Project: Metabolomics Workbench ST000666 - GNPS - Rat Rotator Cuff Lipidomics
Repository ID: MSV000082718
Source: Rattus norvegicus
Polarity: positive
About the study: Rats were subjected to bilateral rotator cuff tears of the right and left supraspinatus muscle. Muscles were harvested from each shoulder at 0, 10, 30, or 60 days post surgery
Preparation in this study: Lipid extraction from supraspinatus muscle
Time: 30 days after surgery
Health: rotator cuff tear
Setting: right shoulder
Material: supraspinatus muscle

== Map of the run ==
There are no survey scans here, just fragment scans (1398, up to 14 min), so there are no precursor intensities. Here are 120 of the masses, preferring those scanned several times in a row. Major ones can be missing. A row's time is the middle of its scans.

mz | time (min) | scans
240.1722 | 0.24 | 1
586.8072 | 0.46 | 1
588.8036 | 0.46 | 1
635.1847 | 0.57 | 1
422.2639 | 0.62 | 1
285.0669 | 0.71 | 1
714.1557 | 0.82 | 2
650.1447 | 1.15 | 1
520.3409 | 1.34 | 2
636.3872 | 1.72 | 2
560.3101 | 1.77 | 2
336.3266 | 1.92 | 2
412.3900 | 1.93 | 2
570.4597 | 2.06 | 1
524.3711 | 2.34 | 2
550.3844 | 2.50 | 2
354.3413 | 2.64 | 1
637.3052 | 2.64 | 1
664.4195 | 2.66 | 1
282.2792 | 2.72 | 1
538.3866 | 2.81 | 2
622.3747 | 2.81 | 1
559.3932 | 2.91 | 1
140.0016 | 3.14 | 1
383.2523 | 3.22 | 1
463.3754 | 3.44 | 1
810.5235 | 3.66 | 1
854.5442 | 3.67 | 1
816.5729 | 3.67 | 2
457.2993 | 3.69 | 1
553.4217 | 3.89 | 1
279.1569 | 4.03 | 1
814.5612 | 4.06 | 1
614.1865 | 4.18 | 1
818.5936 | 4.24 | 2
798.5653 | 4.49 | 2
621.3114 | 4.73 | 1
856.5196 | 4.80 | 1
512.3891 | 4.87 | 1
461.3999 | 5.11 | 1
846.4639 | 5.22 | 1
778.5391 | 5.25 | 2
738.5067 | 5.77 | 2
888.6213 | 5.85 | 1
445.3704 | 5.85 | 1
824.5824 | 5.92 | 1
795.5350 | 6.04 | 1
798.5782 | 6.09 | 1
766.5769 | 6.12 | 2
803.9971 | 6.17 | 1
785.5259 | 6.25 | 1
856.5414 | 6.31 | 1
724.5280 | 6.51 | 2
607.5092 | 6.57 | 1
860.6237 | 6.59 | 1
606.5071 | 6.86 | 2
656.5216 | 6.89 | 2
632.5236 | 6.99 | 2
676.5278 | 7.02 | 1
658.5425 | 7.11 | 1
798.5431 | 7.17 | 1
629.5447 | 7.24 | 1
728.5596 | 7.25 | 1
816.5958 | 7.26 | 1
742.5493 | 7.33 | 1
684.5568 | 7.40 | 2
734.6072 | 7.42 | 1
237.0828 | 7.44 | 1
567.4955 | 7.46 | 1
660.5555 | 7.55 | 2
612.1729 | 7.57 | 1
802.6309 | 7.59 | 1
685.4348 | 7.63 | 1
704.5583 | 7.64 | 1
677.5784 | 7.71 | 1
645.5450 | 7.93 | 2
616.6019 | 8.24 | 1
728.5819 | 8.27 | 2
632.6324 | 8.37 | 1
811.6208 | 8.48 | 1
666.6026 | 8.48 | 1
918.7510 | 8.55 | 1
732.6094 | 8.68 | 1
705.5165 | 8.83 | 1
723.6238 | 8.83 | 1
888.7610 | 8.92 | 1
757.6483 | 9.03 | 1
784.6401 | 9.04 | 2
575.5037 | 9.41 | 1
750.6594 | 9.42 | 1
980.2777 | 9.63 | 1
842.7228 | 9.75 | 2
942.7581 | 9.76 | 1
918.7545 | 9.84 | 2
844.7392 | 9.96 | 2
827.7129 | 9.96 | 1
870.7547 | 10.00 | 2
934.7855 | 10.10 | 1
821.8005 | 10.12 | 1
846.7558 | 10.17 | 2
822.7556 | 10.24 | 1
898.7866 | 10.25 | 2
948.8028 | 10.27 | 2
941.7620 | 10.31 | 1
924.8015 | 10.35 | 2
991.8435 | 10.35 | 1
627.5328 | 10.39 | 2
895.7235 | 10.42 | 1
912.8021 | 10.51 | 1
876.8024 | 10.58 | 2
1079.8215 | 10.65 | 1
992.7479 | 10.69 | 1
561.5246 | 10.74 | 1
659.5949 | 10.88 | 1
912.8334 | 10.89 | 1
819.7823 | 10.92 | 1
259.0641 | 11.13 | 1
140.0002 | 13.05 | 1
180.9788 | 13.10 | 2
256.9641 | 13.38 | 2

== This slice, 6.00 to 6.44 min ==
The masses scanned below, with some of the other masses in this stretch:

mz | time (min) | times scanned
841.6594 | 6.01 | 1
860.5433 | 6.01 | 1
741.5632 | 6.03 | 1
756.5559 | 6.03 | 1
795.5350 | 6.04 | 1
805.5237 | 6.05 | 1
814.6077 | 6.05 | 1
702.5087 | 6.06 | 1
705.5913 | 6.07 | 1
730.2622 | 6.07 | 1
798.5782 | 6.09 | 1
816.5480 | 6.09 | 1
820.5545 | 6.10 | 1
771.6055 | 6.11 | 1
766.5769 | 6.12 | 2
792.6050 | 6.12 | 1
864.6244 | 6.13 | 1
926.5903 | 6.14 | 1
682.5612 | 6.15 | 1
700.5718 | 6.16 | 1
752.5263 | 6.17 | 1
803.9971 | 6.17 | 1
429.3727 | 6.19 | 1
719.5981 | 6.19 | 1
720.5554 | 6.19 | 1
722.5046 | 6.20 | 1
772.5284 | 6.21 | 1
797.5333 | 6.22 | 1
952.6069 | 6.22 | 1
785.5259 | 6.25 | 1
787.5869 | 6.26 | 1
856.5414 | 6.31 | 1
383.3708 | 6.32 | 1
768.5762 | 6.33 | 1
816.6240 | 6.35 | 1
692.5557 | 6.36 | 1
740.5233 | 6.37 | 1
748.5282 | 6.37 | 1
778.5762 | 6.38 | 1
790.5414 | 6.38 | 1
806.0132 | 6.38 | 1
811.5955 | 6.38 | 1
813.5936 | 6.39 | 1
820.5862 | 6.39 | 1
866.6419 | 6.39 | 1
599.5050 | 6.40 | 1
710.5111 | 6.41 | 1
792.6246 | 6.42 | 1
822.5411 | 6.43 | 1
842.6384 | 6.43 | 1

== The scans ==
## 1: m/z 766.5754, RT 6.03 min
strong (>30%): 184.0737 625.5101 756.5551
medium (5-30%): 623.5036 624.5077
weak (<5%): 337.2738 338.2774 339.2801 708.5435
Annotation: Best ion formula, uncertain: C44H81NO7P+. Class: Glycerophospholipids.
Peak formulas, by exact mass:
184.0737 C5H15NO4P+

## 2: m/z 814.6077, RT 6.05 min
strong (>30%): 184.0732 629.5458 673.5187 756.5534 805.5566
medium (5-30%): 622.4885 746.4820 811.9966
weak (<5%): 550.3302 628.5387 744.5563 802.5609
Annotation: Best ion formula, uncertain: C44H85N3O8P+. This ion alone may not settle the call.
Peak formulas, by exact mass:
184.0732 C5H15NO4P+
673.5187 C38H74O7P+ loss of C6H11N3O
756.5534 C42H79NO8P+ loss of C2H6N2

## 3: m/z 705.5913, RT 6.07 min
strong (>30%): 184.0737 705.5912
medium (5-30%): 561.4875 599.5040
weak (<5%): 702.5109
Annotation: sphingomyelin; SM 34:0;O2; C39H81N2O6P; [M+H]+.
Peak formulas, by exact mass:
184.0737 C5H15NO4P+
705.5912 precursor

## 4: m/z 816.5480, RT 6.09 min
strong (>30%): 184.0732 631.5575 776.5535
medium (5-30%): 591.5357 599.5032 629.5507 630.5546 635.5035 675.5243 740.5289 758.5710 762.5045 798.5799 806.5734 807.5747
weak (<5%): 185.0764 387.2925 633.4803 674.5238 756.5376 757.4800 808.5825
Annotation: Best ion formula, uncertain: C45H80NNaO8P+. This ion alone may not settle the call.

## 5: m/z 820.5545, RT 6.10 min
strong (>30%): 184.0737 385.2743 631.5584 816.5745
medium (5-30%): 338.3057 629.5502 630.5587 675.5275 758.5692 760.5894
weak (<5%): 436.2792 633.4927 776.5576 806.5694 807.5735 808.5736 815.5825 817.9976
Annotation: Best ion formula, uncertain: C46H79NO9P+. This scan alone may not settle the call.
Peak formulas, by exact mass:
184.0737 C5H15NO4P+
338.3057 C21H40NO2+
385.2743 C25H37O3+
629.5502 C41H73O4+ loss of C5H6NO5P

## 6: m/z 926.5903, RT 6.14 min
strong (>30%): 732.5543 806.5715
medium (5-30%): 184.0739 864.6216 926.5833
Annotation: Best ion formula, uncertain: C51H86NNaO10P+. This ion alone may not settle the call.

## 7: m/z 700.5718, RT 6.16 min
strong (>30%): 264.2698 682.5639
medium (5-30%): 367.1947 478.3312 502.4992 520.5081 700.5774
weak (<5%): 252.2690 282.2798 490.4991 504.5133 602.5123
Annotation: hexosylceramide; HexCer 18:1;O2/16:0; C40H77NO8; [M+H]+.
Peak formulas, by exact mass:
252.2690 C17H34N+
264.2698 C18H34N+
282.2798 C18H36NO+
502.4992 C34H64NO+ loss of C6H14O7
520.5081 C34H66NO2+ loss of C6H12O6
682.5639 C40H76NO7+ loss of H2O
700.5774 precursor

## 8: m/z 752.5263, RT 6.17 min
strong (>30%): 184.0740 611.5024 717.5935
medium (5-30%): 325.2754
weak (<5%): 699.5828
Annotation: Best ion formula, uncertain: C42H75NO8P+. This scan alone may not settle the call.

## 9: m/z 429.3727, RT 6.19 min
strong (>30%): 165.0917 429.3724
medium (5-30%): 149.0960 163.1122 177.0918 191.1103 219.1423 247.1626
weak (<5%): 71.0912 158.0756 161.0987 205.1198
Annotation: Composition C29H49O2+; not identified further. Class: Prenol lipids.
Chance of each structure for C29H48O2 [M+H]+:
Cc1c(C)c2c(c(C)c1O)CCC(C)(C=CCC(C)CCCC(C)CCCC(C)C)O2 (0.26)
none of these (0.74)
Peak formulas, by exact mass:
149.0960 C10H13O+
163.1122 C11H15O+
165.0917 C10H13O2+
177.0918 C11H13O2+
429.3724 precursor

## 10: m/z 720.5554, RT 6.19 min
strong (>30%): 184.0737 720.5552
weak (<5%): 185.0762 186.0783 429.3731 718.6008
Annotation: [M+H]+ of PC 31:0, C39H78NO8P (rule-based lipid annotation).
Peak formulas, by exact mass:
184.0737 C5H15NO4P+
720.5552 precursor

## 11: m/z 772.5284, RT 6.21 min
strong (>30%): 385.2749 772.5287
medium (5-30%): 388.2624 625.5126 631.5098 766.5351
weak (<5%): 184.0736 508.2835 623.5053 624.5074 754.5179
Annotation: Tentatively the lipid PE O-40:9 (C45H74NO7P, [M+H]+).
Peak formulas, by exact mass:
385.2749 C25H37O3+
508.2835 C27H43NO6P+
631.5098 C43H67O3+ loss of C2H8NO4P
772.5287 precursor

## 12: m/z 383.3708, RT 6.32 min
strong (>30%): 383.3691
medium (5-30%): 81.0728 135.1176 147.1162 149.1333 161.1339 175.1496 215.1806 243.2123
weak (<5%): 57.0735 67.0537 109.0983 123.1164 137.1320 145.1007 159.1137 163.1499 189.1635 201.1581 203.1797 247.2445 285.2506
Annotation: Small ions: 149.1333 C11H17+, 147.1162 C11H15+, 135.1176 C10H15+, 123.1164 C9H15+, 67.0537 C5H7+.

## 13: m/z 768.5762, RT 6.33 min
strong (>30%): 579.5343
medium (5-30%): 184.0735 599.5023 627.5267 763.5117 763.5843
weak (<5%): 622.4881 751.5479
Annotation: Fragments are those of a phosphatidylglycerol (or its isomer BMP). Mass fits PG 34:0, C40H79O10P, as [M+NH4]+.
Peak formulas, by exact mass:
579.5343 C37H71O4+
599.5023 C39H67O4+
751.5479 C40H80O10P+ loss of NH3

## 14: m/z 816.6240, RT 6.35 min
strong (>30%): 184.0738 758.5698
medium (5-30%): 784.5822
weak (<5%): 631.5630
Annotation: Best ion formula, uncertain: C44H87N3O8P+. This ion alone may not settle the call.
Peak formulas, by exact mass:
184.0738 C5H15NO4P+
758.5698 C42H81NO8P+ loss of C2H6N2

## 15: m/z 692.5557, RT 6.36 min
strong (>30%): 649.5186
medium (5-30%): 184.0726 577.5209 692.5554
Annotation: Tentatively the lipid PC O-30:0 (C38H78NO7P, [M+H]+). This scan alone may not settle the call.
Peak formulas, by exact mass:
184.0726 C5H15NO4P+
577.5209 C37H69O4+
649.5186 C36H74O7P+ loss of C2H5N
692.5554 precursor

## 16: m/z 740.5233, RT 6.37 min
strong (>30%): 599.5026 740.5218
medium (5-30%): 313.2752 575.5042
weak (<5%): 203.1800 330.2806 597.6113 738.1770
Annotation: Lipid: PE 36:4 (C41H74NO8P, [M+H]+). Only the total of carbons and double bonds is known.
Peak formulas, by exact mass:
313.2752 C19H37O3+
575.5042 C37H67O4+ loss of C4H8NO4P
599.5026 C39H67O4+ loss of C2H8NO4P
740.5218 precursor

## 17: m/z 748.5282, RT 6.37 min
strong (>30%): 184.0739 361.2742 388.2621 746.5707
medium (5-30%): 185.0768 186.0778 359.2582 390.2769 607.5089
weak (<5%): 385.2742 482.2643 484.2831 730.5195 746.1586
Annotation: Composition C43H75NO7P+; not identified further. Class: Glycerophospholipids.
Peak formulas, by exact mass:
184.0739 C5H15NO4P+
359.2582 C23H35O3+
361.2742 C23H37O3+
390.2769 C20H41NO4P+
484.2831 C25H43NO6P+
607.5089 C41H67O3+ loss of C2H8NO4P

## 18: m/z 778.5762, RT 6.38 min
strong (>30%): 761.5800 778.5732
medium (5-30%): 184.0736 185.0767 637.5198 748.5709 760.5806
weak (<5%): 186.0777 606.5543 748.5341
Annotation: Best ion formula, uncertain: C45H81NO7P+. This scan alone may not settle the call. Much of the strong signal is not assigned to this ion.

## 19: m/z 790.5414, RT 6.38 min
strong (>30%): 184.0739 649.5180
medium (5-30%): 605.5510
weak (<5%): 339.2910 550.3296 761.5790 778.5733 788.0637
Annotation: Best ion formula, uncertain: C45H77NO8P+.

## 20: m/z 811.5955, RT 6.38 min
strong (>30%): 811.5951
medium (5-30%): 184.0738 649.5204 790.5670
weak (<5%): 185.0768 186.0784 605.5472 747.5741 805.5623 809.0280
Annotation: Best ion formula, uncertain: C45H84N2O8P+.
Peak formulas, by exact mass:
184.0738 C5H15NO4P+
811.5951 precursor

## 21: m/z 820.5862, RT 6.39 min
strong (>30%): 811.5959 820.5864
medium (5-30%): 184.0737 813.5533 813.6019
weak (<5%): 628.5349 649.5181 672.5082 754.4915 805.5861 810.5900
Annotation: Best ion formula, uncertain: C47H83NO8P+.

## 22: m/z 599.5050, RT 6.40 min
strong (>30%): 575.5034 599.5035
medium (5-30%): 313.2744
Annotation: Tentative formulas, best first: C39H67O4+ 0.75. Top candidate: [M+H]+ of C39H66O4.

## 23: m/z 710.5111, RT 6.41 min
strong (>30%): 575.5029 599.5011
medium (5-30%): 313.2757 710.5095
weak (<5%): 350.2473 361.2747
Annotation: Best ion formula, uncertain: C40H73NO7P+. Class: Glycerophospholipids. This scan alone may not settle the call.
Peak formulas, by exact mass:
313.2757 C19H37O3+
361.2747 C23H37O3+
575.5029 C37H67O4+ loss of C3H6NO3P
599.5011 C39H67O4+ loss of CH6NO3P
710.5095 precursor

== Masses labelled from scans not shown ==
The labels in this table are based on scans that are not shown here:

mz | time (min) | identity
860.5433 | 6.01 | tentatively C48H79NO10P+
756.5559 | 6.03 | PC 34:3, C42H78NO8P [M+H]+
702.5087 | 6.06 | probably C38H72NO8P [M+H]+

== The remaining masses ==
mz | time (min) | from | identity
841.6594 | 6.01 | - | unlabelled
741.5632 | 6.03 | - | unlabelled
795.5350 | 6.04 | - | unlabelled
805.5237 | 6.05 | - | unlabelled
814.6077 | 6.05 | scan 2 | tentatively C44H85N3O8P+
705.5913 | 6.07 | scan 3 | SM 34:0;O2, C39H81N2O6P [M+H]+
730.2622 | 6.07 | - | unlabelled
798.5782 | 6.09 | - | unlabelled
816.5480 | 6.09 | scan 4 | tentatively C45H80NNaO8P+
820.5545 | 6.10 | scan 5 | tentatively C46H79NO9P+
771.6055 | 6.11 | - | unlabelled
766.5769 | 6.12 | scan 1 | tentatively C44H81NO7P+
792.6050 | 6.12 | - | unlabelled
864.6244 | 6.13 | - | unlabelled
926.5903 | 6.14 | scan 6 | tentatively C51H86NNaO10P+
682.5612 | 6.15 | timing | probably [M+H-H2O]+ of the molecule that gives 700.5718 (HexCer 18:1;O2/16:0)
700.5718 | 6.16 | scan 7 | HexCer 18:1;O2/16:0, C40H77NO8 [M+H]+
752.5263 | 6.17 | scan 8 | tentatively C42H75NO8P+
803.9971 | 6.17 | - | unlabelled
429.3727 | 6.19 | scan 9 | C29H49O2+
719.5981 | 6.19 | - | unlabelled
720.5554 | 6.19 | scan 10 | PC 31:0, C39H78NO8P [M+H]+
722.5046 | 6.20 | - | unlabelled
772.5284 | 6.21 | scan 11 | tentatively PE O-40:9, C45H74NO7P [M+H]+
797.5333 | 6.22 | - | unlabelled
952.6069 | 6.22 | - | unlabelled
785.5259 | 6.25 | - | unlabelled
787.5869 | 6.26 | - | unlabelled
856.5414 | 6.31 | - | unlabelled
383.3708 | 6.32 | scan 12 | unlabelled
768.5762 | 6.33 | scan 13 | PG 34:0 or its isomer BMP, C40H79O10P [M+NH4]+
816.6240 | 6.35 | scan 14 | tentatively C44H87N3O8P+
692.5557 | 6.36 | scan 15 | tentatively PC O-30:0, C38H78NO7P [M+H]+
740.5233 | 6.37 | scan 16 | PE 36:4, C41H74NO8P [M+H]+
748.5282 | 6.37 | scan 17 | C43H75NO7P+
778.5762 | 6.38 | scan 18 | tentatively C45H81NO7P+ (the spectrum may be mixed)
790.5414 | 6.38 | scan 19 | tentatively C45H77NO8P+
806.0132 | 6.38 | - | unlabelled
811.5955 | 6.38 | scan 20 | tentatively C45H84N2O8P+
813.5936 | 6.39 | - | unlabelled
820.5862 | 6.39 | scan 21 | tentatively C47H83NO8P+
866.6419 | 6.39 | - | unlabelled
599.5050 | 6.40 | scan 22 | unlabelled
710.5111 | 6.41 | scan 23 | tentatively C40H73NO7P+
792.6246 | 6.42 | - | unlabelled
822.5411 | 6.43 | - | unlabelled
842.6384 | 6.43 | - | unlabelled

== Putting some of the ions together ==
- At 6.16 min, 2 masses probably come from one molecule, HexCer 18:1;O2/16:0 (C40H77NO8): 700.5718 [M+H]+ and 682.5612 [M+H-H2O]+.